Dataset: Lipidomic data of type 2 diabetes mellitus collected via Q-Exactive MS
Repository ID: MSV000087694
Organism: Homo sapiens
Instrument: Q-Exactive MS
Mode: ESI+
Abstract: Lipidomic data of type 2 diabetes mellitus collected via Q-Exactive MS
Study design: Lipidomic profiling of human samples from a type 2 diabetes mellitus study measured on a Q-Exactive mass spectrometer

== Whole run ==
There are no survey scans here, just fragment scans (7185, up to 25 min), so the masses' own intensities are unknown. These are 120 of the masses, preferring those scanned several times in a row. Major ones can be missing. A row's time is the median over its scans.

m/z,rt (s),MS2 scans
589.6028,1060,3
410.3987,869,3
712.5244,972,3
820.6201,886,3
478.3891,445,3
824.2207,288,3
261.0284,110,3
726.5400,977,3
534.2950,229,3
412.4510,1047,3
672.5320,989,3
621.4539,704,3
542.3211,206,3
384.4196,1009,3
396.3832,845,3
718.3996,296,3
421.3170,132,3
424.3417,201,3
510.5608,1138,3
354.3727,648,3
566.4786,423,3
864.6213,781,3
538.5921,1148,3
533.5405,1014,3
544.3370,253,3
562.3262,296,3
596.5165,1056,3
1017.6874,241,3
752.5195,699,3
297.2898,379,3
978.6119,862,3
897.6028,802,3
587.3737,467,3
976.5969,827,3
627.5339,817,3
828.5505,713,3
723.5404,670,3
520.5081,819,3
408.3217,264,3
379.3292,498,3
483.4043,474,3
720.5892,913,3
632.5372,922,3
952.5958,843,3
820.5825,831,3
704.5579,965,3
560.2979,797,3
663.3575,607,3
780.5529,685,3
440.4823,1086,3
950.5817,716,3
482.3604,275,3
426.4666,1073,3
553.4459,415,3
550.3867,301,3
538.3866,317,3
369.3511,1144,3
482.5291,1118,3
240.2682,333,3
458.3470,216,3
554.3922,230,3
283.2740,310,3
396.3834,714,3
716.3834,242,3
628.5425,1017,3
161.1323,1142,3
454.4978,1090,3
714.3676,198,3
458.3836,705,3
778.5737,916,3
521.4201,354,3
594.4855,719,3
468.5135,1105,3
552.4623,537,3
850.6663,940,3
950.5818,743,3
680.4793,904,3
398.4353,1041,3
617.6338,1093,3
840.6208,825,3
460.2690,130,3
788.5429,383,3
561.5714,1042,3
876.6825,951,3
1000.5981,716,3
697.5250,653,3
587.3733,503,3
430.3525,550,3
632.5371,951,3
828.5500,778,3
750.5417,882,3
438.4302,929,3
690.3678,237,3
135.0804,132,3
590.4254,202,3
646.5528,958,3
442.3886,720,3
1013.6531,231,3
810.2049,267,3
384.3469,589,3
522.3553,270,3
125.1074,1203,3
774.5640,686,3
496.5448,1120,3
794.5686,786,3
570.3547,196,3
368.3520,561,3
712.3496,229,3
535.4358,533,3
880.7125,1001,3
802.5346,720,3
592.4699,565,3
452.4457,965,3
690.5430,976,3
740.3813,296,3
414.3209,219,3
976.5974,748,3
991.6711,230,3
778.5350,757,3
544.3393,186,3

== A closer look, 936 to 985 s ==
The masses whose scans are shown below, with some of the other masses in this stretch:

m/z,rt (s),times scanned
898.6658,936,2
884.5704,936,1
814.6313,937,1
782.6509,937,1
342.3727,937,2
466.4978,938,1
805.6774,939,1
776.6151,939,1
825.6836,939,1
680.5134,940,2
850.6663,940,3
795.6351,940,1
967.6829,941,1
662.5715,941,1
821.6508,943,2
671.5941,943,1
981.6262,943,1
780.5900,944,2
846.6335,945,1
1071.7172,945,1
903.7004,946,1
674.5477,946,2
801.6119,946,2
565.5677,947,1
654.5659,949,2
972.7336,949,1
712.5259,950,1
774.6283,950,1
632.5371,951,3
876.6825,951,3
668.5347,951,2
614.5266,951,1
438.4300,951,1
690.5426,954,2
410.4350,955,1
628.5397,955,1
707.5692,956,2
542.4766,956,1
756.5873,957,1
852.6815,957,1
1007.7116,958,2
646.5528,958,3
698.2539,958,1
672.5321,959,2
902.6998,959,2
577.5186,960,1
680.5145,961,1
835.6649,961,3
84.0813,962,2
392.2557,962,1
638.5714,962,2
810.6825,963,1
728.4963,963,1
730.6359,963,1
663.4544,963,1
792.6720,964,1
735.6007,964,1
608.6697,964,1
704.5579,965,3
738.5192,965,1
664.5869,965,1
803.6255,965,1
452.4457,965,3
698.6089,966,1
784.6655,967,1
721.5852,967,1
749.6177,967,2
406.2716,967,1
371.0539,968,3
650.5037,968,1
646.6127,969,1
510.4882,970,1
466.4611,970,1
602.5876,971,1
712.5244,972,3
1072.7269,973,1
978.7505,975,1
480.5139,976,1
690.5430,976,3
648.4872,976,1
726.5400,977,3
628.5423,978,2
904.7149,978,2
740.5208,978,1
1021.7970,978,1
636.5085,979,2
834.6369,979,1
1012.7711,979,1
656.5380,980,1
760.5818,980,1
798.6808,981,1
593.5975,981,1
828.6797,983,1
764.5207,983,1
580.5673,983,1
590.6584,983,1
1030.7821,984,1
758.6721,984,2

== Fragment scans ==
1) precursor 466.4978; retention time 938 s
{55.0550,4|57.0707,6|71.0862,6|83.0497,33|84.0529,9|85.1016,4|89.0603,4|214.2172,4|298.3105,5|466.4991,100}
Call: Likely formula C31H63NO ([M+H]+, ion C31H64NO+).
Peak assignments: 55.0550 C4H7+; 57.0707 C4H9+; 71.0862 C5H11+; 83.0497 C5H7O+; 85.1016 C6H13+; 214.2172 C13H28NO+; 298.3105 C19H40NO+ (loss of C12H24); 466.4991 C31H64NO+ precursor
Possible structures for C31H63NO [M+H]+ (probability): N-dodecyl-N-octadecylformamide, CCCCCCCCCCCCCCCCCCN(C=O)CCCCCCCCCCCC: 24%; something else: 76%

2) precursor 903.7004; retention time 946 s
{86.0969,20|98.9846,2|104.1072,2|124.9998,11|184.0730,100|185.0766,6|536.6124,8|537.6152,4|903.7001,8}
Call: Likely the lipid PC O-46:7 (C54H96NO7P, [M+H]+). The selected precursor is its M+1 isotope peak.

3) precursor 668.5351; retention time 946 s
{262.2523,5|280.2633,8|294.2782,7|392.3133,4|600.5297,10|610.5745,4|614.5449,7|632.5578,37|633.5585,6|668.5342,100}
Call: Reads as inorganic or metal-containing ion. A better scan would help confirm this.

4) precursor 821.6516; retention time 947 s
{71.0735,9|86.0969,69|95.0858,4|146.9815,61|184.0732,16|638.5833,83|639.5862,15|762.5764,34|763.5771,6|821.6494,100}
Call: Composition C46H91N2NaO6P+; not identified further.
Peak assignments: 86.0969 C5H12N+; 95.0858 C7H11+; 146.9815 C2H5NaO4P+; 821.6494 C46H91N2NaO6P+ precursor

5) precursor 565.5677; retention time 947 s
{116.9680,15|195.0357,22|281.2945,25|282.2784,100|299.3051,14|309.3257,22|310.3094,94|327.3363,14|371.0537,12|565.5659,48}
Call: Composition C36H73N2O2+; not identified further.

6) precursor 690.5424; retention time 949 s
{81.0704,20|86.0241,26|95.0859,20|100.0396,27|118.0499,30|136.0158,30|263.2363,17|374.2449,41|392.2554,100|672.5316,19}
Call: By mass alone: 118.0499 C4H8NO3+, 100.0396 C4H6NO2+, 95.0859 C7H11+, 86.0241 C3H4NO2+, 81.0704 C6H9+.

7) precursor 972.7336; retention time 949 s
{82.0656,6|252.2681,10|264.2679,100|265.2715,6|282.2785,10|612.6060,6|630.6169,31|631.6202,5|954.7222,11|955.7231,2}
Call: Composition C54H102NO13+; not identified further.

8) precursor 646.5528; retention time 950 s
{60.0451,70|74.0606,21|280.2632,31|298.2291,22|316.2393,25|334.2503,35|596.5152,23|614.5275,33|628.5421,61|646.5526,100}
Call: Mass differences fit CH4O to 614.5275. By mass alone: 74.0606 C3H8NO+.

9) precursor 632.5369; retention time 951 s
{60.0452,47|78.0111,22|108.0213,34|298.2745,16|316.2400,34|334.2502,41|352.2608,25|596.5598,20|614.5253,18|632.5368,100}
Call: No annotation.

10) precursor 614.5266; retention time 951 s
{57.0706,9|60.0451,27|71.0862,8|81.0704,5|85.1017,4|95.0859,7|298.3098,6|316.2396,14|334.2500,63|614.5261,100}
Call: By mass alone: 95.0859 C7H11+, 85.1017 C6H13+, 81.0704 C6H9+, 71.0862 C5H11+.

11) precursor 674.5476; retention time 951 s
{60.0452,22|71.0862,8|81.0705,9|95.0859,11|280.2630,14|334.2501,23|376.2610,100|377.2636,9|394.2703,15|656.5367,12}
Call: By mass alone: 95.0859 C7H11+, 81.0705 C6H9+, 71.0862 C5H11+.

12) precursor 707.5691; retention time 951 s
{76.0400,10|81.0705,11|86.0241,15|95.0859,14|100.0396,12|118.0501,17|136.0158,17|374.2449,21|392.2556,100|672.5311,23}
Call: By mass alone: 118.0501 C4H8NO3+, 100.0396 C4H6NO2+, 95.0859 C7H11+, 86.0241 C3H4NO2+, 81.0705 C6H9+, 76.0400 C2H6NO2+.

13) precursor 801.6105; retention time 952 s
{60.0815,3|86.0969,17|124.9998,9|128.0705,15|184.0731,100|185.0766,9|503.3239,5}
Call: Ion formula probably C44H86N2O8P+. This ion alone may not settle the call.
Peak assignments: 86.0969 C5H12N+; 124.9998 C2H6O4P+; 128.0705 C6H10NO2+; 184.0731 C5H15NO4P+; 503.3239 C25H48N2O6P+

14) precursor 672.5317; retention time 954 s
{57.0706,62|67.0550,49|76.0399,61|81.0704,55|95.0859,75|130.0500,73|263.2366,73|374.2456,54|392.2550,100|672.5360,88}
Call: By mass alone: 130.0500 C5H8NO3+, 95.0859 C7H11+, 81.0704 C6H9+, 76.0399 C2H6NO2+.

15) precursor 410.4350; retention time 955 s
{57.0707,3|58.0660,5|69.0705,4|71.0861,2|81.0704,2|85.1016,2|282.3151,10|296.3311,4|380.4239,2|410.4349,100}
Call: Composition C27H56NO+; not identified further.
Peak assignments: 57.0707 C4H9+; 58.0660 C3H8N+; 69.0705 C5H9+; 71.0861 C5H11+; 81.0704 C6H9+; 85.1016 C6H13+; 296.3311 C20H42N+ (loss of C7H14O); 410.4349 C27H56NO+ precursor

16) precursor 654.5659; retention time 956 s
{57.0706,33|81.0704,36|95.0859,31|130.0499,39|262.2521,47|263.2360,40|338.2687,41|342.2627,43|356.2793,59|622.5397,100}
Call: Ion formula probably C39H76NO6+.
Peak assignments: 57.0706 C4H9+; 81.0704 C6H9+; 95.0859 C7H11+; 130.0499 C5H8NO3+; 338.2687 C20H36NO3+; 356.2793 C20H38NO4+

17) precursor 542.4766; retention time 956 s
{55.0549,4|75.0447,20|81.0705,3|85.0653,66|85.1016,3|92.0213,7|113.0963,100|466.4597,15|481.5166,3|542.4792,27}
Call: Candidate ion formulas, none certain: C32H64NO5+, score 0.82. If right, neutral C32H60O5, [M+NH4]+. Under C32H64NO5+: fragments: 113.0963 C7H13O+, 85.0653 C5H9O+, 75.0447 C3H7O2+.

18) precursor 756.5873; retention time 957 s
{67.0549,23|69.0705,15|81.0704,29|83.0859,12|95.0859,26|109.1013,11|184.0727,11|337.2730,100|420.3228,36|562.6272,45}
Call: Composition C43H83NO7P+; not identified further.

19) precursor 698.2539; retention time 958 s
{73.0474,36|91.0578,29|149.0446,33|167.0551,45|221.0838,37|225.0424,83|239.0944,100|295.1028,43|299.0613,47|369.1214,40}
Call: Reads as siloxane background ion.

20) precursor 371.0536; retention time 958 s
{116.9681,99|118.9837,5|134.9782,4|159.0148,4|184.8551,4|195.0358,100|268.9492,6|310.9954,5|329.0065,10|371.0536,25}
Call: Reads as metal adduct ion.

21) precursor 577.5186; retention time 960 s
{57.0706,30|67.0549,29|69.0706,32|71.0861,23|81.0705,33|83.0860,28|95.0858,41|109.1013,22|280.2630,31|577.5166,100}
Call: Lipid DG 34:1 (C37H70O5, [M+H-H2O]+), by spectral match. Sum composition; the individual chains are not resolved.
Peak assignments: 57.0706 C4H9+; 67.0549 C5H7+; 69.0706 C5H9+; 71.0861 C5H11+; 81.0705 C6H9+; 83.0860 C6H11+; 95.0858 C7H11+; 109.1013 C8H13+; 577.5166 C37H69O4+ precursor

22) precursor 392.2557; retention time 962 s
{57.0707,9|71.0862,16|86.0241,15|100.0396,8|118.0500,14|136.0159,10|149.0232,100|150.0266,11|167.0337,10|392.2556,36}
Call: Candidate ion formulas, none certain: C19H39NO5P+, score 0.53. If right, neutral C19H38NO5P, [M+H]+. Under C19H39NO5P+: peaks explained: 136.0159 C3H7NO3P+, 100.0396 C4H6NO2+, 86.0241 C3H4NO2+, 71.0862 C5H11+, 57.0707 C4H9+.

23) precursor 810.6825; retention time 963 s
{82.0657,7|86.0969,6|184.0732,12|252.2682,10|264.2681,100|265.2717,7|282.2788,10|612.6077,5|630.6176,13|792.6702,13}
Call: Lipid: HexCer 18:1;O2/24:1 (C48H91NO8, [M+H]+).
Peak assignments: 82.0657 C5H8N+; 252.2682 C17H34N+; 282.2788 C18H36NO+; 612.6077 C42H78NO+ (loss of C6H14O7)

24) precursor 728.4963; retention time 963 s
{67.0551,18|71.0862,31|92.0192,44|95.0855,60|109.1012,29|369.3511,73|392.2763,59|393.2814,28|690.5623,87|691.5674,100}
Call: By mass alone: 109.1012 C8H13+, 95.0855 C7H11+.

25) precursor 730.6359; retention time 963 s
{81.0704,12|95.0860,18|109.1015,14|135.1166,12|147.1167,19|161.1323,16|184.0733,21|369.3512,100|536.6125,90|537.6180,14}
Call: By mass alone: 147.1167 C11H15+, 135.1166 C10H15+, 109.1015 C8H13+, 95.0860 C7H11+, 81.0704 C6H9+.

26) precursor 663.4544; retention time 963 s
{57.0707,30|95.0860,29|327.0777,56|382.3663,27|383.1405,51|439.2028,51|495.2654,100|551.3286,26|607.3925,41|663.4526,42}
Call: Ion formula probably C42H64O4P+.
Peak assignments: 57.0707 C4H9+; 95.0860 C7H11+; 383.1405 C22H24O4P+; 495.2654 C30H40O4P+ (loss of C12H24); 551.3286 C34H48O4P+ (loss of C8H16); 607.3925 C38H56O4P+ (loss of C4H8); 663.4526 C42H64O4P+ precursor
Possible structures for C42H63O4P [M+H]+ (probability): Tris(2,4-di-tert-butylphenyl)phosphate, CC(C)(C)c1ccc(OP(=O)(Oc2ccc(C(C)(C)C)cc2C(C)(C)C)Oc2ccc(C(C)(C)C)cc2C(C)(C)C)c(C(C)(C)C)c1: 20%; something else: 80%

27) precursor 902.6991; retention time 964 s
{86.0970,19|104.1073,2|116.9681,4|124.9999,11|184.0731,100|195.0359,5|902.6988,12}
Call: Likely formula C54H96NO7P ([M+H]+, ion C54H97NO7P+).
Peak assignments: 86.0970 C5H12N+; 124.9999 C2H6O4P+; 184.0731 C5H15NO4P+; 902.6988 C54H97NO7P+ precursor

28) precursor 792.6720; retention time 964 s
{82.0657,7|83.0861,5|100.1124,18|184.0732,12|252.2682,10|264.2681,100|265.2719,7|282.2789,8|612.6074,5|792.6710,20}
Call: Elutes with scan 23, and together they fit one molecule, C48H91NO8, as [M+H]+ there and [M+H-H2O]+ here. So this ion is probably C48H90NO7+.

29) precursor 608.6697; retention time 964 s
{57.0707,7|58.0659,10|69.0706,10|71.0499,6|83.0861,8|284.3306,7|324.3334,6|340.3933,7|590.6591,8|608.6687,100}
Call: Likely formula C41H85NO ([M+H]+, ion C41H86NO+).
Peak assignments: 57.0707 C4H9+; 58.0659 C3H8N+; 69.0706 C5H9+; 71.0499 C4H7O+; 83.0861 C6H11+; 608.6687 C41H86NO+ precursor

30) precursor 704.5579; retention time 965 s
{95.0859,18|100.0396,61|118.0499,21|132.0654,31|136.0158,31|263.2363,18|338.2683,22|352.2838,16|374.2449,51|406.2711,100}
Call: By mass alone: 132.0654 C5H10NO3+, 118.0499 C4H8NO3+, 100.0396 C4H6NO2+, 95.0859 C7H11+.

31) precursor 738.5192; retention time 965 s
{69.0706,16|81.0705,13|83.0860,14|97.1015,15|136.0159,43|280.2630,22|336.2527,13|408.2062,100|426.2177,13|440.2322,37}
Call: By mass alone: 97.1015 C7H13+, 83.0860 C6H11+, 81.0705 C6H9+.

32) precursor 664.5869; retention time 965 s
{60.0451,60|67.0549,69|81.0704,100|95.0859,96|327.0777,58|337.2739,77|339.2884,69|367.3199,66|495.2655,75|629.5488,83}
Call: Composition C41H78NO5+; not identified further.
Peak assignments: 67.0549 C5H7+; 81.0704 C6H9+; 95.0859 C7H11+; 337.2739 C21H37O3+

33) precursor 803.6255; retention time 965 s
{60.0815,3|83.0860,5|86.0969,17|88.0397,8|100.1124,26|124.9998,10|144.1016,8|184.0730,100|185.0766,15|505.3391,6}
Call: By mass alone: 100.1124 C6H14N+, 88.0397 C3H6NO2+, 86.0969 C5H12N+, 83.0860 C6H11+.

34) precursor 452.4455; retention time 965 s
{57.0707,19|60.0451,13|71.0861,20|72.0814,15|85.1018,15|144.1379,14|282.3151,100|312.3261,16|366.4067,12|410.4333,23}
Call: Ion formula probably C29H58NO2+. A better scan would help confirm this.

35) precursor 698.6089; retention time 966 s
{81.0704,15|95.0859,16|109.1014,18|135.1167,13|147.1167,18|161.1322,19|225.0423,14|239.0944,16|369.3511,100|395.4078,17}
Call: Likely formula C45H76O4 ([M+NH4]+, ion C45H80NO4+).

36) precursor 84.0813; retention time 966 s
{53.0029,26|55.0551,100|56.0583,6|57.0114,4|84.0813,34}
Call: Ion formula probably C5H10N+.
Peak assignments: 55.0551 C4H7+ (loss of CH3N); 84.0813 C5H10N+ precursor

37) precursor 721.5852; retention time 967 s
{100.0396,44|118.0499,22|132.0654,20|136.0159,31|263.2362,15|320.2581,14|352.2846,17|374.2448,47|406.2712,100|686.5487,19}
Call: Mass differences fit H2O + NH3 to 686.5487. By mass alone: 132.0654 C5H10NO3+, 118.0499 C4H8NO3+, 100.0396 C4H6NO2+.

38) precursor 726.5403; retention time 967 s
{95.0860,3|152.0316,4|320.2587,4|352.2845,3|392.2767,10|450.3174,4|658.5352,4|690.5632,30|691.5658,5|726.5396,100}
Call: By mass alone: 95.0860 C7H11+.

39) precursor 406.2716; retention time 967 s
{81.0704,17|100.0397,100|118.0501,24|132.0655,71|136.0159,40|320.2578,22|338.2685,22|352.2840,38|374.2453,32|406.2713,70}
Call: By mass alone: 132.0655 C5H10NO3+, 118.0501 C4H8NO3+, 100.0397 C4H6NO2+, 81.0704 C6H9+. Candidate ion formulas, none certain: C20H41NO5P+, score 0.11.

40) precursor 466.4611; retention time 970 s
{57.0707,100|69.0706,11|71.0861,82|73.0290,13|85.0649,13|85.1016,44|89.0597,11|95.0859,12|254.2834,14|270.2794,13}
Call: Ion formula probably C30H60NO2+.
Peak assignments: 57.0707 C4H9+; 69.0706 C5H9+; 71.0861 C5H11+; 73.0290 C3H5O2+; 85.0649 C5H9O+; 85.1016 C6H13+; 95.0859 C7H11+; 270.2794 C17H36NO+ (loss of C13H24O)

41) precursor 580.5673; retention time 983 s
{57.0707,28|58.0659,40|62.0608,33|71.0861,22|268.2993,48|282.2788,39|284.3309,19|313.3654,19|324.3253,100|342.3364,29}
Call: By mass alone: 71.0861 C5H11+.

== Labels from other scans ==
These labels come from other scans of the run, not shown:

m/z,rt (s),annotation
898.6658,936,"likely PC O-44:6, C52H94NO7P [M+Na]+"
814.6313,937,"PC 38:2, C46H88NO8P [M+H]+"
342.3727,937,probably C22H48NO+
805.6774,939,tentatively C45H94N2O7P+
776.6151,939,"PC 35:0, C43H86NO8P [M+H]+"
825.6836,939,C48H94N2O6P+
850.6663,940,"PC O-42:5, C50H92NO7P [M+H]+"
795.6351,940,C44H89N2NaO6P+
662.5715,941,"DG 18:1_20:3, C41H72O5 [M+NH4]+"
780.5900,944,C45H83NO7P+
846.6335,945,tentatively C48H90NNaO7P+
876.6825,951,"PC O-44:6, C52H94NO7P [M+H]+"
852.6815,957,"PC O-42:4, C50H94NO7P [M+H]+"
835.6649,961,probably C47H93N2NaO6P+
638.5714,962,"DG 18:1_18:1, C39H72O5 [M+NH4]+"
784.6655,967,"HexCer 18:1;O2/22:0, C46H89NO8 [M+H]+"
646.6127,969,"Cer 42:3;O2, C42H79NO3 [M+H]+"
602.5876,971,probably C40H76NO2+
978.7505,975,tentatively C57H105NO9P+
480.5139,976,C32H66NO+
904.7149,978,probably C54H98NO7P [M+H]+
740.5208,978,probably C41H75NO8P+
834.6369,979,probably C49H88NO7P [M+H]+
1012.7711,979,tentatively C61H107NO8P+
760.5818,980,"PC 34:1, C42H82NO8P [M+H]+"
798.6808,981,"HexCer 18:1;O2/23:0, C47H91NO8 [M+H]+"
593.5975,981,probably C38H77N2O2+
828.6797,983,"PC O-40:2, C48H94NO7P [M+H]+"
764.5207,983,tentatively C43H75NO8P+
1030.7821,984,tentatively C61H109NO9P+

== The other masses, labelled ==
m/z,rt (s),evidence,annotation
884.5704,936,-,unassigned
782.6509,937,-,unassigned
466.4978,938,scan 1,probably C31H63NO [M+H]+
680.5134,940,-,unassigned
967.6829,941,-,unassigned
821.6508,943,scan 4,C46H91N2NaO6P+
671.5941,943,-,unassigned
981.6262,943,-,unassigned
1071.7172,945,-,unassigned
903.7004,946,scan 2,perhaps an isotope peak of C54H97NO7P+
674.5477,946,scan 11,unassigned
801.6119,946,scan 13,tentatively C44H86N2O8P+
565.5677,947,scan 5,probably C36H73N2O2+
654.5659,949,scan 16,tentatively C39H76NO6+
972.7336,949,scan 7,probably C54H102NO13+
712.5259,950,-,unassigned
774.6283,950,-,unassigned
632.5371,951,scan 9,unassigned
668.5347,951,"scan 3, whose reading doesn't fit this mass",unassigned
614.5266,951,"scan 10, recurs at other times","unassigned (perhaps background, or a peak's tail)"
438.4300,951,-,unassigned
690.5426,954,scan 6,unassigned
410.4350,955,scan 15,C27H56NO+
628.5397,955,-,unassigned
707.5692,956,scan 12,unassigned
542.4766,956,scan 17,unassigned
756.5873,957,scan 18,probably C43H83NO7P+
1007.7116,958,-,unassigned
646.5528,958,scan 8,unassigned
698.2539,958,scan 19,probably a siloxane background ion
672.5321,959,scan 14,unassigned
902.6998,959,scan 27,probably C54H96NO7P [M+H]+
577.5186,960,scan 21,"putatively DG 34:1, C37H70O5 [M+H-H2O]+"
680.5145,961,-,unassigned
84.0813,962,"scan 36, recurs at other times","tentatively C5H10N+ (perhaps background, or a peak's tail)"
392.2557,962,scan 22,unassigned
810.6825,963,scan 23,"HexCer 18:1;O2/24:1, C48H91NO8 [M+H]+"
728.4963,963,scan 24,unassigned
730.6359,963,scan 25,unassigned
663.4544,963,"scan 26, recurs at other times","tentatively C42H64O4P+ (perhaps background, or a peak's tail)"
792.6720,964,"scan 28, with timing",probably [M+H-H2O]+ of the molecule that gives 810.6825 (HexCer 18:1;O2/24:1)
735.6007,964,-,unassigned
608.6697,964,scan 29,probably C41H85NO [M+H]+
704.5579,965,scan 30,unassigned
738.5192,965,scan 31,unassigned
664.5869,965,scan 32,C41H78NO5+
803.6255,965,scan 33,unassigned
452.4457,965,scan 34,tentatively C29H58NO2+
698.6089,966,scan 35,probably C45H76O4 [M+NH4]+
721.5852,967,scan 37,unassigned
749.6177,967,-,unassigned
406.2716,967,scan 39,unassigned
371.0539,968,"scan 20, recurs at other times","probably a metal adduct ion (perhaps background, or a peak's tail)"
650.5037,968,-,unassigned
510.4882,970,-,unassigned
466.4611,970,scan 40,tentatively C30H60NO2+
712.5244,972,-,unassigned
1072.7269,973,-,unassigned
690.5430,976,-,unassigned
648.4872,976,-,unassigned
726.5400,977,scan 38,unassigned
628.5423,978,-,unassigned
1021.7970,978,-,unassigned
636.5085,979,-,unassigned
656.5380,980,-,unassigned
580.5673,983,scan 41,unassigned
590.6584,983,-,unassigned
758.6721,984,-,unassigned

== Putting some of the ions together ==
- At 963 s, 2 masses probably come from one molecule, HexCer 18:1;O2/24:1 (C48H91NO8): 810.6825 [M+H]+ and 792.6720 [M+H-H2O]+.